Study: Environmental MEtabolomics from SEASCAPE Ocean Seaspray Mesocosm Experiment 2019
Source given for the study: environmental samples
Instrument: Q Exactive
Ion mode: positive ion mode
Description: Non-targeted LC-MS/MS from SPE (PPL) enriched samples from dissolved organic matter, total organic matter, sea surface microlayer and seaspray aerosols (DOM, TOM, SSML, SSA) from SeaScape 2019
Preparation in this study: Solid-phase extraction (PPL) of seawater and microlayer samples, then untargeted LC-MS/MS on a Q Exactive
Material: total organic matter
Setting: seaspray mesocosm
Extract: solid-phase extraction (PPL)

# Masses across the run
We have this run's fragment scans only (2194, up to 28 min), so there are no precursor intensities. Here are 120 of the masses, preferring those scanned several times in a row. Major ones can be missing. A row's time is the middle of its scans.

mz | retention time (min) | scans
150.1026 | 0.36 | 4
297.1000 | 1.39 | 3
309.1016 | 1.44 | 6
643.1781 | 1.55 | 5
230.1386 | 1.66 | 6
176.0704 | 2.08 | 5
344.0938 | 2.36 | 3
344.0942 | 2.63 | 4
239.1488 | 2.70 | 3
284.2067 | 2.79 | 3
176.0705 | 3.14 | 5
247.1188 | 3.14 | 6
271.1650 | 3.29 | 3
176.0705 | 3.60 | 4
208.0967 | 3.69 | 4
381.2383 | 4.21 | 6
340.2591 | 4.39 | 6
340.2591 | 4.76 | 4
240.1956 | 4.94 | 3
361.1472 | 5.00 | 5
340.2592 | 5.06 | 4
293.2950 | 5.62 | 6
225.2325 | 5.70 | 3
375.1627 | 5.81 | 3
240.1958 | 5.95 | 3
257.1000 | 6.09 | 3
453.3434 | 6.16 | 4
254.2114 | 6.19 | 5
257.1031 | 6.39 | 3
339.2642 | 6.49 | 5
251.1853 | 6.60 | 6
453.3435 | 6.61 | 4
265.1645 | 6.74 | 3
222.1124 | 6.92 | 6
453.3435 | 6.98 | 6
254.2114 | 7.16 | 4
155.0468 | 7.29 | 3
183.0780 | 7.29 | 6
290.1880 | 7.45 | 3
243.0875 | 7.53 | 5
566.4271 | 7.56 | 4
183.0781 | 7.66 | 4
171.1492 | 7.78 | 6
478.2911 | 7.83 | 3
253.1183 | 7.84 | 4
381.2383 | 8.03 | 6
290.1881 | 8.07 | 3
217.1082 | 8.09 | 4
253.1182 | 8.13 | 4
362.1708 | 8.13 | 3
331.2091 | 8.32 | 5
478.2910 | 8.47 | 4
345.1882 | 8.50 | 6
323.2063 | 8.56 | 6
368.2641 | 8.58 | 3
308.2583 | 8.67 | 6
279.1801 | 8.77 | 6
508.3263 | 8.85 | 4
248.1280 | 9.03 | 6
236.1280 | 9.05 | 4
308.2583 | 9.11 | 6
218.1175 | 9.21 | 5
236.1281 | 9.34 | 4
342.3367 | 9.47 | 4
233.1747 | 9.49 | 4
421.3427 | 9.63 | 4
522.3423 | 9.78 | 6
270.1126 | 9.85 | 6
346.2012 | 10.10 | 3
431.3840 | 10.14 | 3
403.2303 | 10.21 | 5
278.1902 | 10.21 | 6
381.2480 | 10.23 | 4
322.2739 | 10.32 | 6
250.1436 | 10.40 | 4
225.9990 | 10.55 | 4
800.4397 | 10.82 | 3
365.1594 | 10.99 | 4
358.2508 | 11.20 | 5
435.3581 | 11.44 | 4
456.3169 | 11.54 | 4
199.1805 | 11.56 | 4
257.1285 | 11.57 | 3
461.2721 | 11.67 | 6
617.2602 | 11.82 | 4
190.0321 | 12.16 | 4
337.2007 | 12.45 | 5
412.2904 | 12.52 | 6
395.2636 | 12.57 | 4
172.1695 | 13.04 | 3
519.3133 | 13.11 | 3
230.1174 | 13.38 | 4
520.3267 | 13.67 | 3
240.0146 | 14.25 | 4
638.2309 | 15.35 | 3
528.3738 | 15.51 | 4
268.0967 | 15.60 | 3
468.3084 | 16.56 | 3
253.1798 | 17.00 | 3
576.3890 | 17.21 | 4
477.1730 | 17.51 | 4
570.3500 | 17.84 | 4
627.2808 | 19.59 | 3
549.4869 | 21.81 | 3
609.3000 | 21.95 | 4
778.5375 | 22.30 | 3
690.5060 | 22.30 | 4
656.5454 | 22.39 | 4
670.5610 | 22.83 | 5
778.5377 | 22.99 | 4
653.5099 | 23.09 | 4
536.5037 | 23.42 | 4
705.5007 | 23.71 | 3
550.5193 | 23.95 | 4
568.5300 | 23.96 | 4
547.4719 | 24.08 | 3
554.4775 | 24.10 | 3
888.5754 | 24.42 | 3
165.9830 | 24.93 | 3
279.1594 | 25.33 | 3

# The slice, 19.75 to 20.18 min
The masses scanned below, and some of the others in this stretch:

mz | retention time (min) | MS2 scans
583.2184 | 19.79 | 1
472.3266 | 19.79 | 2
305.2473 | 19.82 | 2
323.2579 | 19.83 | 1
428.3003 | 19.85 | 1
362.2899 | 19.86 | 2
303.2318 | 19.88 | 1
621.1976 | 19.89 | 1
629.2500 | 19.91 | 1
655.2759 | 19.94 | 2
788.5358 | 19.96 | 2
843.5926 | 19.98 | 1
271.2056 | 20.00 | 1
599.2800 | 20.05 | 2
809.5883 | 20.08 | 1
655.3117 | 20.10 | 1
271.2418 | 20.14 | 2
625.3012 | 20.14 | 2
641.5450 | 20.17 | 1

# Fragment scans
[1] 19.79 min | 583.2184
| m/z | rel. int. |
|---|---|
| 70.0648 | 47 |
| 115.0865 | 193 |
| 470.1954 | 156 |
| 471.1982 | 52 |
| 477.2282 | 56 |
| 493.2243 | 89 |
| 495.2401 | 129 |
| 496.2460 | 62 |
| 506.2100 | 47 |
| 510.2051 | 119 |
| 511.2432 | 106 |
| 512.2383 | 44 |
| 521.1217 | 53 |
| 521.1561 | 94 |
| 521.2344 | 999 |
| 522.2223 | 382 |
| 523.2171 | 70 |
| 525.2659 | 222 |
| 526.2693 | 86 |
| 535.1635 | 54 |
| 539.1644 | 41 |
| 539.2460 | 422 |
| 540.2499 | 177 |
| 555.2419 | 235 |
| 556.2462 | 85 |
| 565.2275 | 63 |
Tentative composition C32H31N4O7+. A better scan would help confirm this.

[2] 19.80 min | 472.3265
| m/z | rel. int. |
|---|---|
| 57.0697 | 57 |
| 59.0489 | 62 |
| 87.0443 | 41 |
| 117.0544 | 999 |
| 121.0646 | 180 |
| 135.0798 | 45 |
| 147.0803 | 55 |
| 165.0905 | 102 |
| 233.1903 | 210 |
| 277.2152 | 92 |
Likely formula C25H42O7 ([M+NH4]+, ion C25H46NO7+). Likely class: Benzene and substituted derivatives.
Peaks: 277.2152 = C18H29O2+ loss of C7H17NO5; 233.1903 = C16H25O+; 165.0905 = C10H13O2+; 147.0803 = C10H11O+; 135.0798 = C9H11O+; 121.0646 = C8H9O+; 117.0544 = C5H9O3+; 87.0443 = C4H7O2+; 59.0489 = C3H7O+; 57.0697 = C4H9+
Structure candidates for C25H42O7 [M+NH4]+, most likely first: COC(=O)COCCOCCOCCOCCOc1ccc(C(C)(C)CC(C)(C)C)cc1 (in silico): 0.21; CCCCCCCCc1ccc(OCCOCCOCCOCCOCC(=O)OC)cc1: 0.04; not listed: 0.75

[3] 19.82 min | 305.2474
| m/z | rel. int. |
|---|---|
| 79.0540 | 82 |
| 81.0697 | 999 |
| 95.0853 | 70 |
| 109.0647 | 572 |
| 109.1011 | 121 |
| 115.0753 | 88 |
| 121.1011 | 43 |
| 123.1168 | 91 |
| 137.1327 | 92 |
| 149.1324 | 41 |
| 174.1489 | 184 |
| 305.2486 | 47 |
Ion formula C20H33O2+; adduct and structure open.
Peaks: 305.2486 = C20H33O2+ (precursor); 149.1324 = C11H17+ loss of C9H16O2; 137.1327 = C10H17+ loss of C10H16O2; 123.1168 = C9H15+ loss of C11H18O2; 121.1011 = C9H13+ loss of C11H20O2; 115.0753 = C6H11O2+ loss of C14H22; 109.1011 = C8H13+ loss of C12H20O2; 109.0647 = C7H9O+ loss of C13H24O; 95.0853 = C7H11+; 81.0697 = C6H9+; 79.0540 = C6H7+

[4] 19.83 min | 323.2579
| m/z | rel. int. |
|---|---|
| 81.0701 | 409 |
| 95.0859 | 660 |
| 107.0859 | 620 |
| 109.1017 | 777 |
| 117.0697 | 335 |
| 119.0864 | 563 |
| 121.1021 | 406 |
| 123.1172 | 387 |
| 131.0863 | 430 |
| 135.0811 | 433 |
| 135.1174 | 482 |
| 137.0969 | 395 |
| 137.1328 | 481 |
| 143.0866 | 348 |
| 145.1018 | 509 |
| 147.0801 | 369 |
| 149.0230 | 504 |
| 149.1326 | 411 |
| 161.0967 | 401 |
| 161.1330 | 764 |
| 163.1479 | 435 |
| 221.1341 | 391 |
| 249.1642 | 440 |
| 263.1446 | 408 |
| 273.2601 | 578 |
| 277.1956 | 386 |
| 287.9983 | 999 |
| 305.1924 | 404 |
Ion formula C20H35O3+; adduct and structure open.
Peaks: 163.1479 = C12H19+ loss of C8H16O3; 161.1330 = C12H17+ loss of C8H18O3; 161.0967 = C11H13O+; 149.1326 = C11H17+ loss of C9H18O3; 147.0801 = C10H11O+; 145.1018 = C11H13+; 137.1328 = C10H17+ loss of C10H18O3; 137.0969 = C9H13O+ loss of C11H22O2; 135.1174 = C10H15+ loss of C10H20O3; 135.0811 = C9H11O+ loss of C11H24O2; 131.0863 = C10H11+; 123.1172 = C9H15+; 121.1021 = C9H13+; 119.0864 = C9H11+; 117.0697 = C9H9+; 109.1017 = C8H13+; 107.0859 = C8H11+; 95.0859 = C7H11+; 81.0701 = C6H9+

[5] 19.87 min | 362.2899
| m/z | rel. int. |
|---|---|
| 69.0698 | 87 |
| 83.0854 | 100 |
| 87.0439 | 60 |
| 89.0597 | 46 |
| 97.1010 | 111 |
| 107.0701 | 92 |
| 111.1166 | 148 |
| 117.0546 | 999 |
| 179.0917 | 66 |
Ion formula C19H40NO5+; adduct and structure open.
Peaks: 179.0917 = C7H15O5+ loss of C12H25N; 117.0546 = C5H9O3+; 111.1166 = C8H15+; 107.0701 = C4H11O3+; 97.1010 = C7H13+; 87.0439 = C4H7O2+; 83.0854 = C6H11+; 69.0698 = C5H9+

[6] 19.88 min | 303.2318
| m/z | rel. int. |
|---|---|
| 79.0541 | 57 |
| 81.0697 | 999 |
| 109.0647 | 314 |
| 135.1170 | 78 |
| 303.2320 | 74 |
Ion formula C20H31O2+; adduct and structure open.
Peaks: 303.2320 = C20H31O2+ (precursor); 135.1170 = C10H15+ loss of C10H16O2; 109.0647 = C7H9O+ loss of C13H22O; 81.0697 = C6H9+; 79.0541 = C6H7+

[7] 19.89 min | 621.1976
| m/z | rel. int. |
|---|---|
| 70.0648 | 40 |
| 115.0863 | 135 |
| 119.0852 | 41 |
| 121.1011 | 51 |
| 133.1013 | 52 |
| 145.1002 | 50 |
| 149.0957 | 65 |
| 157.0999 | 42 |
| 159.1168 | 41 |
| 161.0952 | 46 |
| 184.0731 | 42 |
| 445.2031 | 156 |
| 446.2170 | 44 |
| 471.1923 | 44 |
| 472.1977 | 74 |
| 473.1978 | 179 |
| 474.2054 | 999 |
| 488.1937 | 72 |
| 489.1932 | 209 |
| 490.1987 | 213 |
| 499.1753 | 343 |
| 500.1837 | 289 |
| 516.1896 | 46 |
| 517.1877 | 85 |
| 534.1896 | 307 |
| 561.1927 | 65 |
Fragments with one fitting formula: 149.0957 C10H13O+, 133.1013 C10H13+, 121.1011 C9H13+, 115.0863 C5H11N2O+. Formula candidates: C34H29N4O8+ 0.09. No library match.

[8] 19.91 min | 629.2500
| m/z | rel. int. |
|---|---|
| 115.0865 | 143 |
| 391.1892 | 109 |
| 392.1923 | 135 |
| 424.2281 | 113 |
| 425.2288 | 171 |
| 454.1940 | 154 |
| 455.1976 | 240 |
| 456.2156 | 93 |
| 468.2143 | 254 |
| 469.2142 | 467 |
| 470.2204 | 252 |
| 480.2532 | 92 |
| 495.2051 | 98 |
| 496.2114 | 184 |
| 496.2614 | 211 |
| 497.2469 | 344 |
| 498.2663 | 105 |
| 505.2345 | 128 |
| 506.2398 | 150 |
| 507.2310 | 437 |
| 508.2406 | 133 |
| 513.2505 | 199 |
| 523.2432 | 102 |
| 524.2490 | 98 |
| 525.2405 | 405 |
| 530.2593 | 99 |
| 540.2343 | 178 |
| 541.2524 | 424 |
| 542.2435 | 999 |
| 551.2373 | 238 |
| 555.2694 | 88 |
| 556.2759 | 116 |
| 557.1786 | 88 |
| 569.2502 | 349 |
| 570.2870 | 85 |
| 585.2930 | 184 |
Fragments with one fitting formula: 115.0865 C5H11N2O+. Formula candidates: C30H42N2NaO9S+ 0.12. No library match.

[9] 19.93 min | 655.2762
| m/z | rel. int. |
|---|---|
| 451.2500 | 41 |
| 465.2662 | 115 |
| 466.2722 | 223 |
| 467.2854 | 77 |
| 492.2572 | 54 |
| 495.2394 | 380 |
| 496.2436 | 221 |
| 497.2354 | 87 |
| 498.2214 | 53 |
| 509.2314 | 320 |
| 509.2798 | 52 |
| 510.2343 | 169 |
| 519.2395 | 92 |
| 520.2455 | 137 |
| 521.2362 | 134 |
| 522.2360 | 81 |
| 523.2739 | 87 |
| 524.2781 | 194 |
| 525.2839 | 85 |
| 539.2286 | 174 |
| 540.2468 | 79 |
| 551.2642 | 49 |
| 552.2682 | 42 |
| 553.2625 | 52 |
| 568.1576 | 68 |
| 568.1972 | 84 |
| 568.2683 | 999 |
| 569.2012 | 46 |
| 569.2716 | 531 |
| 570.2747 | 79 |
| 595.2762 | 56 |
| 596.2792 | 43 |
Tentative composition C36H39N4O8+. A better scan would help confirm this.
Peaks: 568.2683 = C35H38NO6+ loss of CHN3O2; 568.1972 = C33H30NO8+ loss of C3H9N3; 539.2286 = C31H31N4O5+ loss of C5H8O3; 519.2395 = C32H31N4O3+ loss of C4H8O5; 509.2798 = C33H37N2O3+ loss of C3H2N2O5; 509.2314 = C33H33O5+ loss of C3H6N4O3; 496.2436 = C27H34N3O6+ loss of C9H5NO2; 495.2394 = C30H31N4O3+ loss of C6H8O5; 466.2722 = C30H34N4O+•; 465.2662 = C32H35NO2+•; 451.2500 = C29H31N4O+

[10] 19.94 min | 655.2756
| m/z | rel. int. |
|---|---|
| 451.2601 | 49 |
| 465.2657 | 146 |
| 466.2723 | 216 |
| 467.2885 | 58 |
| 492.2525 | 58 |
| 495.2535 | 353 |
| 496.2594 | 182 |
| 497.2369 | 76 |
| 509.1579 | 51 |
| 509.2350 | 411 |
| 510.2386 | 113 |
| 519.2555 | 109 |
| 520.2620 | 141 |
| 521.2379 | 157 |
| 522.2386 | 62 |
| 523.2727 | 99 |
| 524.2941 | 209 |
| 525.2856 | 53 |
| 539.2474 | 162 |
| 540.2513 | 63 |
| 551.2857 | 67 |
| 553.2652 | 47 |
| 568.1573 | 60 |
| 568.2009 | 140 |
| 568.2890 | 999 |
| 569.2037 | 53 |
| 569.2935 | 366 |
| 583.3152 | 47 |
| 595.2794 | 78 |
Tentative composition C36H39N4O8+. A better scan would help confirm this.

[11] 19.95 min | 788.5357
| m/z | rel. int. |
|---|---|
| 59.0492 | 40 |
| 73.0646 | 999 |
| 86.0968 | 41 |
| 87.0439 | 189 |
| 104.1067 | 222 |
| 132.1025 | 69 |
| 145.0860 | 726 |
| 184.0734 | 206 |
Fragments with one fitting formula: 145.0860 C7H13O3+, 104.1067 C5H14NO+, 87.0439 C4H7O2+, 73.0646 C4H9O+. Formula: undetermined. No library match.

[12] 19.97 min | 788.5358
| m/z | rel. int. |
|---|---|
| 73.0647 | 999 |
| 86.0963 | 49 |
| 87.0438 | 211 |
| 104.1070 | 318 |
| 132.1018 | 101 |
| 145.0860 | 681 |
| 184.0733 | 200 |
Fragments with one fitting formula: 145.0860 C7H13O3+, 132.1018 C6H14NO2+, 104.1070 C5H14NO+, 87.0438 C4H7O2+, 73.0647 C4H9O+. Formula: undetermined. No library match.

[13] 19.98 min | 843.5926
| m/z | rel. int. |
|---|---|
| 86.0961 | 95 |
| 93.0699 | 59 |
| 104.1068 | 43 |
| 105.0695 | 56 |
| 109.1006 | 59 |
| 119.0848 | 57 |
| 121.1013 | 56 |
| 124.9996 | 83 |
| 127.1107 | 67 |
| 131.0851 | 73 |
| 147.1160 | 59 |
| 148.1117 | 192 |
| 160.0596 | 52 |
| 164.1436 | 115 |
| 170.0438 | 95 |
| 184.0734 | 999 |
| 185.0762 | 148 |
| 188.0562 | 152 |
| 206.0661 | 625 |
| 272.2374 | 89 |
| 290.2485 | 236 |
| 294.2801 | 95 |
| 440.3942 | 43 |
Fragments with one fitting formula: 164.1436 C11H18N+, 148.1117 C10H14N+, 131.0851 C10H11+, 121.1013 C9H13+, 105.0695 C8H9+, 93.0699 C7H9+, 86.0961 C5H12N+. Formula: undetermined. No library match.

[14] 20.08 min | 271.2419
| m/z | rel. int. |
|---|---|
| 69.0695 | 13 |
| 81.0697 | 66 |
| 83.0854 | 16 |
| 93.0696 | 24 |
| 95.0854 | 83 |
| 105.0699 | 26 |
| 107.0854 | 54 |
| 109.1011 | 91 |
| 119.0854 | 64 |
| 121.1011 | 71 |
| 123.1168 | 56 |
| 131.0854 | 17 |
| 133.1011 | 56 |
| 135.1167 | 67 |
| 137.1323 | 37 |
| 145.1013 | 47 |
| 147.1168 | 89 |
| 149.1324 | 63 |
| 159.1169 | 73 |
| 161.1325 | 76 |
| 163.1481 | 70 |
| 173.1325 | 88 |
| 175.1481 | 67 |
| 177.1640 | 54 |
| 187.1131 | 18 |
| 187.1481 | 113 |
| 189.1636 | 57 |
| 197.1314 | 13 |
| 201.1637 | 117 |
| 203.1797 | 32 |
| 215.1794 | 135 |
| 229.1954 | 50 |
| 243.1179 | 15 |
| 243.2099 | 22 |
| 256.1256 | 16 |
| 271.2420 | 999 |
Ion formula C20H31+; adduct and structure open.
Peaks: 271.2420 = C20H31+ (precursor); 243.2099 = C18H27+ loss of C2H4; 229.1954 = C17H25+ loss of C3H6; 215.1794 = C16H23+ loss of C4H8; 203.1797 = C15H23+ loss of C5H8; 201.1637 = C15H21+ loss of C5H10; 189.1636 = C14H21+ loss of C6H10; 187.1481 = C14H19+ loss of C6H12; 177.1640 = C13H21+ loss of C7H10; 175.1481 = C13H19+ loss of C7H12; 173.1325 = C13H17+ loss of C7H14; 163.1481 = C12H19+ loss of C8H12; 161.1325 = C12H17+ loss of C8H14; 159.1169 = C12H15+ loss of C8H16; 149.1324 = C11H17+ loss of C9H14; 147.1168 = C11H15+ loss of C9H16; 145.1013 = C11H13+ loss of C9H18; 137.1323 = C10H17+ loss of C10H14; 135.1167 = C10H15+ loss of C10H16; 133.1011 = C10H13+ loss of C10H18; 131.0854 = C10H11+ loss of C10H20; 123.1168 = C9H15+ loss of C11H16; 121.1011 = C9H13+ loss of C11H18; 119.0854 = C9H11+ loss of C11H20; 109.1011 = C8H13+ loss of C12H18; 107.0854 = C8H11+ loss of C12H20; 105.0699 = C8H9+ loss of C12H22; 95.0854 = C7H11+ loss of C13H20; 93.0696 = C7H9+ loss of C13H22; 83.0854 = C6H11+ loss of C14H20; 81.0697 = C6H9+ loss of C14H22; 69.0695 = C5H9+

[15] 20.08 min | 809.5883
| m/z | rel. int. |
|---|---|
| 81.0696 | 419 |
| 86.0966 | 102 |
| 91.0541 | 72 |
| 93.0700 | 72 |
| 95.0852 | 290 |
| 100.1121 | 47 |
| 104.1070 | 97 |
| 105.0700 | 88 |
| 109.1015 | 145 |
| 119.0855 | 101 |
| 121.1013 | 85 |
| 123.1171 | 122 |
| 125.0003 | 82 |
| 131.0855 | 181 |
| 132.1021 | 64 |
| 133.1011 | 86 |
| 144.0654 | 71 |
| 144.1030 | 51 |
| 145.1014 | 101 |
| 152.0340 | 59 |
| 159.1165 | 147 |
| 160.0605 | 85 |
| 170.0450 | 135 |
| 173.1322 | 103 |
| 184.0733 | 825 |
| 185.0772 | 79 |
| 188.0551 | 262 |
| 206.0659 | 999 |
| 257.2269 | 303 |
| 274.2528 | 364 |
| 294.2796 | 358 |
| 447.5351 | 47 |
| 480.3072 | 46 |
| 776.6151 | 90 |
Fragments with one fitting formula: 173.1322 C13H17+, 170.0450 C7H8NO4+, 160.0605 C6H10NO4+, 159.1165 C12H15+, 145.1014 C11H13+, 144.0654 C6H10NO3+, 133.1011 C10H13+, 132.1021 C6H14NO2+, 131.0855 C10H11+, 123.1171 C9H15+, 121.1013 C9H13+, 119.0855 C9H11+, 109.1015 C8H13+, 105.0700 C8H9+, 104.1070 C5H14NO+, 95.0852 C7H11+, 93.0700 C7H9+, 91.0541 C7H7+, 86.0966 C5H12N+, 81.0696 C6H9+. Formula: undetermined. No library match.

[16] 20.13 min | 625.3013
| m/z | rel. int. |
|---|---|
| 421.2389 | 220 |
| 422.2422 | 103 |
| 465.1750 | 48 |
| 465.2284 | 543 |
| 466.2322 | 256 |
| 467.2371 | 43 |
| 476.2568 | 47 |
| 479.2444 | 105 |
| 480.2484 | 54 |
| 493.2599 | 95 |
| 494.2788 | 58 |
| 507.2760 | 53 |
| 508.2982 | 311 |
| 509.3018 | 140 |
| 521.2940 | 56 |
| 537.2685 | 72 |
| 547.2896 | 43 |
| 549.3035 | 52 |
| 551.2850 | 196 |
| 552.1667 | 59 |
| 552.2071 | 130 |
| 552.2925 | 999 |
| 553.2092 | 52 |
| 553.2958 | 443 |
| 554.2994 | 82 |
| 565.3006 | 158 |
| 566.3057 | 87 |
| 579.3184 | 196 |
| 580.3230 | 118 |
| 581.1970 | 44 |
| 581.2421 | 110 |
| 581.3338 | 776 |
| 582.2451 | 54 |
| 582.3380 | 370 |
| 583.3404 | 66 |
Tentative composition C36H41N4O6+. A better scan would help confirm this.

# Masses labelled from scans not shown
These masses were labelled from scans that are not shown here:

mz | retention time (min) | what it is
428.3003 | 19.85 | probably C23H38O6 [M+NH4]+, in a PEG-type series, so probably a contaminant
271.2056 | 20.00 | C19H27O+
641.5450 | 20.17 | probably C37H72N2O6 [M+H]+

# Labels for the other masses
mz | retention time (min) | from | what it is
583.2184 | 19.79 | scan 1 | tentatively C32H31N4O7+
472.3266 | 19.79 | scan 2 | probably C25H42O7 [M+NH4]+, in a PEG-type series, so probably a contaminant
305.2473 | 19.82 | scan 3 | C20H33O2+
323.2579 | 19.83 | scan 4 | C20H35O3+
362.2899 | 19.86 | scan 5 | C19H40NO5+
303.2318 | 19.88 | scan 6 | C20H31O2+
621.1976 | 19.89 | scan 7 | not assigned
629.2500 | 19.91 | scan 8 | not assigned
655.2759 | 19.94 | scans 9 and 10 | tentatively C36H39N4O8+
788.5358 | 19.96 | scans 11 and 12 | not assigned
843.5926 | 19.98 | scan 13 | not assigned
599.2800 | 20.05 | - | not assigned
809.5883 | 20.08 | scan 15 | not assigned
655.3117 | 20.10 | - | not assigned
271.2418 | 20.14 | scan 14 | C20H31+
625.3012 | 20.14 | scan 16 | tentatively C36H41N4O6+